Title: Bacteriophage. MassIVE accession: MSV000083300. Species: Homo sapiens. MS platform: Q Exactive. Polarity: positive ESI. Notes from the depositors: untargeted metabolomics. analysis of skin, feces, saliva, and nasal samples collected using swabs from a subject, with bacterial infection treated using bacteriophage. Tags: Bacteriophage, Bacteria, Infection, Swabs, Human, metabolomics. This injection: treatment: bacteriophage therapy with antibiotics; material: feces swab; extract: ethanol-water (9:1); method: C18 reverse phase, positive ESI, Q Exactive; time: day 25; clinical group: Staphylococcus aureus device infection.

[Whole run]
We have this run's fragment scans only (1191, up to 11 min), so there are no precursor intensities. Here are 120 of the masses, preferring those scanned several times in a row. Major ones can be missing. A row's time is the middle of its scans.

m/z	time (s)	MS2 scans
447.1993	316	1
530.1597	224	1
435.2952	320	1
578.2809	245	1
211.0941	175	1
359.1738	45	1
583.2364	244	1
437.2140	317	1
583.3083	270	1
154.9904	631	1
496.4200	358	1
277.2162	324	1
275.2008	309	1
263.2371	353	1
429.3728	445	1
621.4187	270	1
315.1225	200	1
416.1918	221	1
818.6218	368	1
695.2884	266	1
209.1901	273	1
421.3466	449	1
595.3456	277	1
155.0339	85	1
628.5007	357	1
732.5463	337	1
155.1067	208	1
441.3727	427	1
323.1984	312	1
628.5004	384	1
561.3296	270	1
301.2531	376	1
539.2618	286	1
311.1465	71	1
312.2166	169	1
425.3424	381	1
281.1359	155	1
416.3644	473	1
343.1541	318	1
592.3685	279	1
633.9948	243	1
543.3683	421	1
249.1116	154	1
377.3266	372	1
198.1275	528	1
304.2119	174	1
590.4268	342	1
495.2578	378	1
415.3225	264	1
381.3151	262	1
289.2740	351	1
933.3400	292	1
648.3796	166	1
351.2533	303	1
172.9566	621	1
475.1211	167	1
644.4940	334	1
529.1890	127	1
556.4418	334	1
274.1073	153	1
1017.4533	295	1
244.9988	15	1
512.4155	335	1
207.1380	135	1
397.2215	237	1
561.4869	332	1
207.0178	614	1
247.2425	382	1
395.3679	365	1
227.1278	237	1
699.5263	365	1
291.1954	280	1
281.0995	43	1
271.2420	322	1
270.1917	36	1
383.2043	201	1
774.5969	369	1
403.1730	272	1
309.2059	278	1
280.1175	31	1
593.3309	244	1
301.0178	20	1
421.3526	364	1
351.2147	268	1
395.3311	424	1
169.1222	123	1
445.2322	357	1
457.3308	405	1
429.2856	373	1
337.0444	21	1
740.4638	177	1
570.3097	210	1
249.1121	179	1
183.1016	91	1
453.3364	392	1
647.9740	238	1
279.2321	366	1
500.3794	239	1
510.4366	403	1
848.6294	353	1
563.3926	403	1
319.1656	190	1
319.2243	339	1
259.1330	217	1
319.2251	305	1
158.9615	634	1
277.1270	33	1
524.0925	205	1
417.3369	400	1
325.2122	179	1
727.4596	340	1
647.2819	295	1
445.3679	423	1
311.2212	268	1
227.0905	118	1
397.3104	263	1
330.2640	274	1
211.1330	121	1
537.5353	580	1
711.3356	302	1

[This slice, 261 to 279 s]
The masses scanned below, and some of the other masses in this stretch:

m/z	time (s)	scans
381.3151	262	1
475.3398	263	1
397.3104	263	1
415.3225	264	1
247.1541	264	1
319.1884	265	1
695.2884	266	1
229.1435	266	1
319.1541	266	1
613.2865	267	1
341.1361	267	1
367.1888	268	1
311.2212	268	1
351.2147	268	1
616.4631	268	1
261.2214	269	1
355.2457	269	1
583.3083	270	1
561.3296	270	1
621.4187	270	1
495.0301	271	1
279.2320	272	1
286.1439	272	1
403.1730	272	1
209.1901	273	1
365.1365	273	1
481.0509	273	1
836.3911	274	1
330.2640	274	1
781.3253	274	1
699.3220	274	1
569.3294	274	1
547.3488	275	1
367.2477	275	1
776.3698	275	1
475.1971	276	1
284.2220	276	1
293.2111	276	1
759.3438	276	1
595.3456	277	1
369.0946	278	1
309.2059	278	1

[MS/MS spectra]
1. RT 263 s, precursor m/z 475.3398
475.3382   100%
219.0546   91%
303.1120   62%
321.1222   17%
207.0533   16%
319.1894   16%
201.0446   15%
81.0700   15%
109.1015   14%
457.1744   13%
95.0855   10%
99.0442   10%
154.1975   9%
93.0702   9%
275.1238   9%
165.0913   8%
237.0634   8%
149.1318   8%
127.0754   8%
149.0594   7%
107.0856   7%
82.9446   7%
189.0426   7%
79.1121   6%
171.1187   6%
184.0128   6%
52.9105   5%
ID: Ion formula probably C27H48NaO5+. This ion alone may not settle the call. Much of the strong signal is not assigned to this ion.

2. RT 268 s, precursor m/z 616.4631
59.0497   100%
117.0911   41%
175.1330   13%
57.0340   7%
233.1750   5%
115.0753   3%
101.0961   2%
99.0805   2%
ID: [M+NH4]+ of C30H62O11, probably PPG (10), CC(O)COC(C)COC(C)COC(C)COC(C)COC(C)COC(C)COC(C)COC(C)COC(C)CO.
Structure candidates for C30H62O11 [M+NH4]+, most likely first: PPG (10), CC(O)COC(C)COC(C)COC(C)COC(C)COC(C)COC(C)COC(C)COC(C)COC(C)CO 81% | CC(O)COC(C)COC(C)COC(C)COC(C)COCC(C)OCC(C)OCC(C)OCC(C)OCC(C)O 6% | not listed 13%
Fragment ions: 57.0340: C3H5O+ | 59.0497: C3H7O+ | 117.0911: C6H13O2+ | 175.1330: C9H19O3+ | 233.1750: C12H25O4+

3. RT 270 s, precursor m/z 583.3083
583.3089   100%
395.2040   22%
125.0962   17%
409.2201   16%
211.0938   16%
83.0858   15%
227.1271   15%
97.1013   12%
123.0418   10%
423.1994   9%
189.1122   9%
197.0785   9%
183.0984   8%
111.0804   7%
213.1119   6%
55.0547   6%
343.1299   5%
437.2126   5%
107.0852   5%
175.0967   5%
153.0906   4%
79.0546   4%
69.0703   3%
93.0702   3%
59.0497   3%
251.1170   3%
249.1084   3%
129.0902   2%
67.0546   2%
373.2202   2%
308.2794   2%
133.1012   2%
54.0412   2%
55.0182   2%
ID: Ion formula probably C28H48NaO11+.
Fragment ions: 55.0182: C3H3O+ | 55.0547: C4H7+ | 59.0497: C3H7O+ | 67.0546: C5H7+ | 69.0703: C5H9+ | 79.0546: C6H7+ | 83.0858: C6H11+ | 93.0702: C7H9+ | 97.1013: C7H13+ | 107.0852: C8H11+ | 111.0804: C7H11O+ | 123.0418: C5H8NaO2+ | 125.0962: C8H13O+ | 129.0902: C7H13O2+ | 133.1012: C10H13+ | 153.0906: C9H13O2+ | 175.0967: C8H15O4+ | 183.0984: C8H16NaO3+ | 189.1122: C9H17O4+ | 197.0785: C8H14NaO4+ | 211.0938: C9H16NaO4+ | 213.1119: C11H17O4+ | 227.1271: C12H19O4+ | 373.2202: C17H34NaO7+ | 395.2040: C19H32NaO7+ | 409.2201: C20H34NaO7+ | 423.1994: C20H32NaO8+ | 583.3089: C28H48NaO11+ (precursor)

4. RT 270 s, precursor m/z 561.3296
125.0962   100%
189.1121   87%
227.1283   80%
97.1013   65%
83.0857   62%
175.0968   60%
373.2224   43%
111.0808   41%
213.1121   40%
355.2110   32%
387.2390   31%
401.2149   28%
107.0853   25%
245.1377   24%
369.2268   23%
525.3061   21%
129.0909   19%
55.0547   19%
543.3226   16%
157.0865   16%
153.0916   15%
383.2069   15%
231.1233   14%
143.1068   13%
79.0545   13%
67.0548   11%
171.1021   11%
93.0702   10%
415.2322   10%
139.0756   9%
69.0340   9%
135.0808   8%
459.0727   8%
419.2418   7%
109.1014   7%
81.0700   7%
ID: Ion formula probably C28H49O11+.
Fragment ions: 55.0547: C4H7+ | 67.0548: C5H7+ | 69.0340: C4H5O+ | 79.0545: C6H7+ | 81.0700: C6H9+ | 83.0857: C6H11+ | 93.0702: C7H9+ | 97.1013: C7H13+ | 107.0853: C8H11+ | 109.1014: C8H13+ | 111.0808: C7H11O+ | 125.0962: C8H13O+ | 129.0909: C7H13O2+ | 135.0808: C9H11O+ | 139.0756: C8H11O2+ | 143.1068: C8H15O2+ | 153.0916: C9H13O2+ | 157.0865: C8H13O3+ | 171.1021: C9H15O3+ | 175.0968: C8H15O4+ | 189.1121: C9H17O4+ | 213.1121: C11H17O4+ | 227.1283: C12H19O4+ | 231.1233: C11H19O5+ | 245.1377: C12H21O5+ | 355.2110: C19H31O6+ | 369.2268: C20H33O6+ | 373.2224: C19H33O7+ | 383.2069: C20H31O7+ | 387.2390: C20H35O7+ | 415.2322: C21H35O8+ | 525.3061: C28H45O9+ (2 H2O lost)

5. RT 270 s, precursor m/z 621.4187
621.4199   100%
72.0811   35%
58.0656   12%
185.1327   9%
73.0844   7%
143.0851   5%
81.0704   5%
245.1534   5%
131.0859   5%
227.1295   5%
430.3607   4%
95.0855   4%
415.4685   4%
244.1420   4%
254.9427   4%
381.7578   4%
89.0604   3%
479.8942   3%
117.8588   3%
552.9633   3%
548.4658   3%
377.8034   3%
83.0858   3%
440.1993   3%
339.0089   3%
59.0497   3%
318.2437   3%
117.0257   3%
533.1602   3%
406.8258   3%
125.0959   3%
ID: Comes out with scan 2, and the two masses fit one molecule, C30H62O11, as [M+NH4]+ there and [M+Na]+ here. The ion is then C30H62NaO11+.

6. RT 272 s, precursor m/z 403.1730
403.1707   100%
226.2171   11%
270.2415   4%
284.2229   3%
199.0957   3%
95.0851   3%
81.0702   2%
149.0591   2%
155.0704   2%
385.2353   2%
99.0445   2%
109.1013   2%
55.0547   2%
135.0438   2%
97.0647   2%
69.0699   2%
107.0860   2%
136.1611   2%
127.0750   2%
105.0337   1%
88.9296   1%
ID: Ion formula probably C20H28NaO7+. This scan alone may not settle the call.

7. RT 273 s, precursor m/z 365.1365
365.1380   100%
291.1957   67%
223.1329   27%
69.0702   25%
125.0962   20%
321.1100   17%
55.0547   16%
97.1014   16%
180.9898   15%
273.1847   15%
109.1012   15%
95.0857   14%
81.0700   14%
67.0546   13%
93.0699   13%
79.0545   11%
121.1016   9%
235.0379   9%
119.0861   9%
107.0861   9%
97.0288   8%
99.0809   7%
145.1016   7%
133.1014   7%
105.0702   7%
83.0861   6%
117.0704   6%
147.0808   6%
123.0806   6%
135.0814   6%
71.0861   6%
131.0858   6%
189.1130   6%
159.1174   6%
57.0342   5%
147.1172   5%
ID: Ion formula probably C20H22NaO5+. This scan alone may not settle the call.
Fragment ions: 55.0547: C4H7+ | 57.0342: C3H5O+ | 67.0546: C5H7+ | 69.0702: C5H9+ | 71.0861: C5H11+ | 79.0545: C6H7+ | 81.0700: C6H9+ | 83.0861: C6H11+ | 93.0699: C7H9+ | 95.0857: C7H11+ | 97.0288: C5H5O2+ | 97.1014: C7H13+ | 99.0809: C6H11O+ | 105.0702: C8H9+ | 107.0861: C8H11+ | 109.1012: C8H13+ | 117.0704: C9H9+ | 119.0861: C9H11+ | 121.1016: C9H13+ | 123.0806: C8H11O+ | 125.0962: C8H13O+ | 131.0858: C10H11+ | 133.1014: C10H13+ | 135.0814: C9H11O+ | 145.1016: C11H13+ | 147.0808: C10H11O+ | 147.1172: C11H15+ | 159.1174: C12H15+ | 189.1130: C9H17O4+ | 223.1329: C13H19O3+ | 321.1100: C18H18NaO4+ (C2H4O lost) | 365.1380: C20H22NaO5+ (precursor)

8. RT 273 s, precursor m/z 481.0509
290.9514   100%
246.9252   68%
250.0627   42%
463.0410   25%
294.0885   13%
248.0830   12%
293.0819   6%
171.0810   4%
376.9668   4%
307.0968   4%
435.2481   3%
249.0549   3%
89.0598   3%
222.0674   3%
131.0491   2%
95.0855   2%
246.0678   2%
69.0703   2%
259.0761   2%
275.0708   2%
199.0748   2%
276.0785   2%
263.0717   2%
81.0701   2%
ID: Neutral losses: H2O to 463.0410. Tentative formulas, best first: C19H19ClNaO11+, score 0.09.

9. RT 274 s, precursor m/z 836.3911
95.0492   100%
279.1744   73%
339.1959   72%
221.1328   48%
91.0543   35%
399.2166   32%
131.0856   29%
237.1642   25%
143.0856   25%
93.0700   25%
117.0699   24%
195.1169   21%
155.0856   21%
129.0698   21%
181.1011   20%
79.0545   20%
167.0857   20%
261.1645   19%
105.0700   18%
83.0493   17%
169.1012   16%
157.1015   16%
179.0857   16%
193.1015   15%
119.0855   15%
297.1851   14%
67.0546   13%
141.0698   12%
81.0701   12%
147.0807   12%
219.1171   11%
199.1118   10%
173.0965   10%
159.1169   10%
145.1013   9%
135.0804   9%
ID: Small ions: 169.1012 C13H13+, 159.1169 C12H15+, 157.1015 C12H13+, 155.0856 C12H11+, 145.1013 C11H13+, 143.0856 C11H11+, 141.0698 C11H9+, 135.0804 C9H11O+, 131.0856 C10H11+, 129.0698 C10H9+, 119.0855 C9H11+, 117.0699 C9H9+, 105.0700 C8H9+, 95.0492 C6H7O+, 93.0700 C7H9+, 91.0543 C7H7+, 83.0493 C5H7O+, 81.0701 C6H9+, 79.0545 C6H7+, 67.0546 C5H7+. Possible markers: 91.0543 (benzyl or tropylium).

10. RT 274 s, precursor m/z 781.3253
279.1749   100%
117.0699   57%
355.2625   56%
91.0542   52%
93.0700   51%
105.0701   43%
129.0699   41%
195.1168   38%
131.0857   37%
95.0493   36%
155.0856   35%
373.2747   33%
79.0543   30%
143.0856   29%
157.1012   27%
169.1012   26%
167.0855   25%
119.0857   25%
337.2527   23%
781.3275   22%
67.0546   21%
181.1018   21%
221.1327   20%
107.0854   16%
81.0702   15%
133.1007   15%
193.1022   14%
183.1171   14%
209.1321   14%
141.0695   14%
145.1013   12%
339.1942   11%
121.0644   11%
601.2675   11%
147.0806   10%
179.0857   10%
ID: Likely formula C36H54O17 ([M+Na]+, ion C36H54NaO17+). This ion alone may not settle the call.
Fragment ions: 67.0546: C5H7+ | 79.0543: C6H7+ | 81.0702: C6H9+ | 91.0542: C7H7+ | 93.0700: C7H9+ | 95.0493: C6H7O+ | 105.0701: C8H9+ | 107.0854: C8H11+ | 117.0699: C9H9+ | 119.0857: C9H11+ | 121.0644: C8H9O+ | 129.0699: C10H9+ | 131.0857: C10H11+ | 133.1007: C10H13+ | 141.0695: C11H9+ | 143.0856: C11H11+ | 145.1013: C11H13+ | 147.0806: C10H11O+ | 155.0856: C12H11+ | 157.1012: C12H13+ | 167.0855: C13H11+ | 169.1012: C13H13+ | 179.0857: C14H11+ | 181.1018: C14H13+ | 183.1171: C14H15+ | 193.1022: C15H13+ | 195.1168: C15H15+ | 209.1321: C16H17+ | 221.1327: C17H17+ | 279.1749: C20H23O+ | 337.2527: C24H33O+ | 339.1942: C20H28NaO3+ | 373.2747: C24H37O3+ | 601.2675: C23H46NaO16+ | 781.3275: C36H54NaO17+ (precursor)

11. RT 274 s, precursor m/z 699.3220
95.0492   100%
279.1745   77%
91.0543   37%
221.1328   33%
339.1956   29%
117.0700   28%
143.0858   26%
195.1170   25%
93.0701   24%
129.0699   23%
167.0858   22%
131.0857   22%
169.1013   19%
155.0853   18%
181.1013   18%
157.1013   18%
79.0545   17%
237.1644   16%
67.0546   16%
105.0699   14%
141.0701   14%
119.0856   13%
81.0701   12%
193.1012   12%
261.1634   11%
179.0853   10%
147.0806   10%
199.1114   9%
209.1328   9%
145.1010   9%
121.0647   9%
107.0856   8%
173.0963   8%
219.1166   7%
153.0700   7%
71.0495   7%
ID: Ion formula probably C34H51O15+.
Fragment ions: 67.0546: C5H7+ | 71.0495: C4H7O+ | 79.0545: C6H7+ | 81.0701: C6H9+ | 91.0543: C7H7+ | 93.0701: C7H9+ | 95.0492: C6H7O+ | 105.0699: C8H9+ | 107.0856: C8H11+ | 117.0700: C9H9+ | 119.0856: C9H11+ | 121.0647: C8H9O+ | 129.0699: C10H9+ | 131.0857: C10H11+ | 141.0701: C11H9+ | 143.0858: C11H11+ | 145.1010: C11H13+ | 147.0806: C10H11O+ | 153.0700: C12H9+ | 155.0853: C12H11+ | 157.1013: C12H13+ | 167.0858: C13H11+ | 169.1013: C13H13+ | 173.0963: C12H13O+ | 179.0853: C14H11+ | 181.1013: C14H13+ | 193.1012: C15H13+ | 195.1170: C15H15+ | 199.1114: C14H15O+ | 209.1328: C16H17+ | 219.1166: C17H15+ | 221.1328: C17H17+ | 237.1644: C18H21+ | 261.1634: C20H21+ | 279.1745: C20H23O+ | 339.1956: C22H27O3+

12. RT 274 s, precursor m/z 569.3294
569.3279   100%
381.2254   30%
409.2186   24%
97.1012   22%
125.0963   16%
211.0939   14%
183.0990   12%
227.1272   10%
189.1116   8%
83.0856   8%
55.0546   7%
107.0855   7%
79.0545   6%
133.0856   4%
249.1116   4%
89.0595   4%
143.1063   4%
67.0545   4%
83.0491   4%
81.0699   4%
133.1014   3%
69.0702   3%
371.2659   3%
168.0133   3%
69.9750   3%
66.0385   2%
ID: Ion formula probably C28H50NaO10+.
Fragment ions: 55.0546: C4H7+ | 67.0545: C5H7+ | 69.0702: C5H9+ | 79.0545: C6H7+ | 81.0699: C6H9+ | 83.0491: C5H7O+ | 83.0856: C6H11+ | 89.0595: C4H9O2+ | 97.1012: C7H13+ | 107.0855: C8H11+ | 125.0963: C8H13O+ | 133.0856: C6H13O3+ | 133.1014: C10H13+ | 143.1063: C8H15O2+ | 183.0990: C8H16NaO3+ | 189.1116: C9H17O4+ | 211.0939: C9H16NaO4+ | 227.1272: C12H19O4+ | 249.1116: C14H17O4+ | 381.2254: C19H34NaO6+ | 409.2186: C20H34NaO7+ | 569.3279: C28H50NaO10+ (precursor)

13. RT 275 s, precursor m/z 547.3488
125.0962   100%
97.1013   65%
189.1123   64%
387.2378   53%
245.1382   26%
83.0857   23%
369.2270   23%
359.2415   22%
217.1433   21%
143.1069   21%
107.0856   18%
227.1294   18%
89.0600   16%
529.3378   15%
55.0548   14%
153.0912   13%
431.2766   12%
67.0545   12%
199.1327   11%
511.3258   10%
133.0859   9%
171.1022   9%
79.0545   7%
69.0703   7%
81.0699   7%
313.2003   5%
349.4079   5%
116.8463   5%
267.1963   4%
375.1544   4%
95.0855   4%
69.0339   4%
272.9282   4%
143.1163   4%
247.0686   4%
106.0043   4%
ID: Likely formula C28H50O10 ([M+H]+, ion C28H51O10+).
Fragment ions: 55.0548: C4H7+ | 67.0545: C5H7+ | 69.0339: C4H5O+ | 69.0703: C5H9+ | 79.0545: C6H7+ | 81.0699: C6H9+ | 83.0857: C6H11+ | 89.0600: C4H9O2+ | 95.0855: C7H11+ | 97.1013: C7H13+ | 107.0856: C8H11+ | 125.0962: C8H13O+ | 133.0859: C6H13O3+ | 143.1069: C8H15O2+ | 153.0912: C9H13O2+ | 171.1022: C9H15O3+ | 189.1123: C9H17O4+ | 199.1327: C11H19O3+ | 217.1433: C11H21O4+ | 245.1382: C12H21O5+ | 267.1963: C16H27O3+ | 313.2003: C17H29O5+ | 369.2270: C20H33O6+ | 387.2378: C20H35O7+ | 511.3258: C28H47O8+ (2 H2O lost) | 529.3378: C28H49O9+ (H2O lost)

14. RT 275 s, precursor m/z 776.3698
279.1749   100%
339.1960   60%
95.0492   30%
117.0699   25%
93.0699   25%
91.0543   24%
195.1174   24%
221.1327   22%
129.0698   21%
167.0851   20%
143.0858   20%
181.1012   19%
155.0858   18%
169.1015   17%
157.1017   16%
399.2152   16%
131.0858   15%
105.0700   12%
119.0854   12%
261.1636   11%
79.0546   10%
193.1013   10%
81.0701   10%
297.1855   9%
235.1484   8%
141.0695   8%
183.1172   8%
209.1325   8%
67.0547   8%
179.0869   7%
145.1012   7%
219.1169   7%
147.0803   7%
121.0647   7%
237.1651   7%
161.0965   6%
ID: Elutes with scan 10, and the two masses fit one molecule, C36H54O17, as [M+Na]+ there and [M+NH4]+ here. That would make the ion C36H58NO17+.
Fragment ions: 67.0547: C5H7+ | 79.0546: C6H7+ | 81.0701: C6H9+ | 91.0543: C7H7+ | 93.0699: C7H9+ | 95.0492: C6H7O+ | 105.0700: C8H9+ | 117.0699: C9H9+ | 119.0854: C9H11+ | 121.0647: C8H9O+ | 129.0698: C10H9+ | 131.0858: C10H11+ | 141.0695: C11H9+ | 143.0858: C11H11+ | 145.1012: C11H13+ | 147.0803: C10H11O+ | 155.0858: C12H11+ | 157.1017: C12H13+ | 161.0965: C11H13O+ | 167.0851: C13H11+ | 169.1015: C13H13+ | 181.1012: C14H13+ | 183.1172: C14H15+ | 193.1013: C15H13+ | 195.1174: C15H15+ | 209.1325: C16H17+ | 219.1169: C17H15+ | 221.1327: C17H17+ | 235.1484: C18H19+ | 261.1636: C20H21+ | 279.1749: C20H23O+ | 297.1855: C20H25O2+ | 339.1960: C22H27O3+

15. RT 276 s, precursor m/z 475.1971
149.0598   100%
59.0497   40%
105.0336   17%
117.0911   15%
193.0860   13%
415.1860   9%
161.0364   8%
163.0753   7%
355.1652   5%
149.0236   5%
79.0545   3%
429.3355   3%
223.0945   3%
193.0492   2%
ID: Likely formula C25H30O9 ([M+H]+, ion C25H31O9+). Class: Benzene and substituted derivatives. This scan alone may not settle the call.
Fragment ions: 59.0497: C3H7O+ | 105.0336: C7H5O+ | 117.0911: C6H13O2+ | 149.0236: C8H5O3+ | 149.0598: C9H9O2+ | 163.0753: C10H11O2+ | 193.0860: C11H13O3+

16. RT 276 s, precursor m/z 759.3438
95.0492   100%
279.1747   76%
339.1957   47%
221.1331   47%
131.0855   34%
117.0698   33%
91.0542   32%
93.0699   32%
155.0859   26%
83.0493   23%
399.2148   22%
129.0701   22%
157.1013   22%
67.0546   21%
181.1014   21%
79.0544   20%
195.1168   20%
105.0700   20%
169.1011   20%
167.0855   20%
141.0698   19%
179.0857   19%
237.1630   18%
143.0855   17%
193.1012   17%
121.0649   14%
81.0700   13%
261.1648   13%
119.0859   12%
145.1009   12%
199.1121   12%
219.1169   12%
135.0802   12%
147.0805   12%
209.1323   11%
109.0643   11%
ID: Comes out with scan 10, and the two masses fit one molecule, C36H54O17, as [M+Na]+ there and [M+H]+ here. That would make the ion C36H55O17+.
Fragment ions: 67.0546: C5H7+ | 79.0544: C6H7+ | 81.0700: C6H9+ | 83.0493: C5H7O+ | 91.0542: C7H7+ | 93.0699: C7H9+ | 95.0492: C6H7O+ | 105.0700: C8H9+ | 109.0643: C7H9O+ | 117.0698: C9H9+ | 119.0859: C9H11+ | 121.0649: C8H9O+ | 129.0701: C10H9+ | 131.0855: C10H11+ | 135.0802: C9H11O+ | 141.0698: C11H9+ | 143.0855: C11H11+ | 145.1009: C11H13+ | 147.0805: C10H11O+ | 155.0859: C12H11+ | 157.1013: C12H13+ | 167.0855: C13H11+ | 169.1011: C13H13+ | 179.0857: C14H11+ | 181.1014: C14H13+ | 193.1012: C15H13+ | 195.1168: C15H15+ | 199.1121: C14H15O+ | 209.1323: C16H17+ | 219.1169: C17H15+ | 221.1331: C17H17+ | 237.1630: C18H21+ | 261.1648: C20H21+ | 279.1747: C20H23O+ | 339.1957: C22H27O3+

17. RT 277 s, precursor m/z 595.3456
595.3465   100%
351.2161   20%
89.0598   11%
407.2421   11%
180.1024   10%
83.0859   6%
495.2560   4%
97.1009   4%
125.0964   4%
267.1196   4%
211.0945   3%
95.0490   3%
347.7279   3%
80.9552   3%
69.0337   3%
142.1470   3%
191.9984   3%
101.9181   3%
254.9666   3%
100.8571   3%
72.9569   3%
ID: Small ions: 125.0964 C8H13O+, 97.1009 C7H13+, 95.0490 C6H7O+, 89.0598 C4H9O2+, 83.0859 C6H11+, 69.0337 C4H5O+. Possible markers: 89.0598 (polyethylene glycol unit).

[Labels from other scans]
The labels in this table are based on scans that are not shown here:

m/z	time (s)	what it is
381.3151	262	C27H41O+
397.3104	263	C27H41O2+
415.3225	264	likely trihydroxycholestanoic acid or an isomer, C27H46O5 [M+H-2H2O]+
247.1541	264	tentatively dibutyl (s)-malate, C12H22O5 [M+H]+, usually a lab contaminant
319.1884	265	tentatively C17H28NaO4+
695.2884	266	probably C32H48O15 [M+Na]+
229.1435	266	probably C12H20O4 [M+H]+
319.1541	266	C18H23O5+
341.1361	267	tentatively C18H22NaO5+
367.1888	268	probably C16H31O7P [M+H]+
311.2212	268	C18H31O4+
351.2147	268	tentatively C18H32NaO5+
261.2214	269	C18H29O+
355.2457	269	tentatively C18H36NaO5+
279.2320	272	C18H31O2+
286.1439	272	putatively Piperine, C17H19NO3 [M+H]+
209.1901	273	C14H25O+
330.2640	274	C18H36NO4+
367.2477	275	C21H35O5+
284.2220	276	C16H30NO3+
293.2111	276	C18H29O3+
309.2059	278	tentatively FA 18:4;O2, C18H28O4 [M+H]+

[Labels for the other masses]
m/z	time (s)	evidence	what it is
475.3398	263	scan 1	tentatively C27H48NaO5+ (the spectrum may be mixed)
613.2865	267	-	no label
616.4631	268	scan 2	likely PPG (10), C30H62O11 [M+NH4]+, usually a lab contaminant
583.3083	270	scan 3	tentatively C28H48NaO11+
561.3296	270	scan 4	tentatively C28H49O11+
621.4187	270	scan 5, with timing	probably [M+Na]+ of the molecule that gives 616.4631 (likely PPG (10)), usually a lab contaminant
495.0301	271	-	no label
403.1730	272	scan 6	tentatively C20H28NaO7+
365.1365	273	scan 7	tentatively C20H22NaO5+
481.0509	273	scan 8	no label
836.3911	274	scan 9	no label
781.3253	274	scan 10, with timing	probably [M+Na]+ of the molecule that gives 776.3698 (C36H54O17)
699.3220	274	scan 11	tentatively C34H51O15+
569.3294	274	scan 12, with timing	probably [M+Na]+ of the molecule that gives 547.3488 (C28H50O10)
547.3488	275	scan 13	probably C28H50O10 [M+H]+
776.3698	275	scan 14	probably C36H54O17 [M+NH4]+
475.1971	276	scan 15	probably C25H30O9 [M+H]+
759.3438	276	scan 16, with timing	probably [M+H]+ of the molecule that gives 776.3698 (C36H54O17)
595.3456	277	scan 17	no label
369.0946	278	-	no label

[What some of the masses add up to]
- At 268 s, 2 masses probably come from one molecule, likely PPG (10) (C30H62O11), usually a lab contaminant: 616.4631 [M+NH4]+ and 621.4187 [M+Na]+.
- At 275 s, 2 masses probably come from one molecule, C28H50O10: 547.3488 [M+H]+ and 569.3294 [M+Na]+.
- At 275 s, 3 masses probably come from one molecule, C36H54O17: 776.3698 [M+NH4]+, 759.3438 [M+H]+ and 781.3253 [M+Na]+.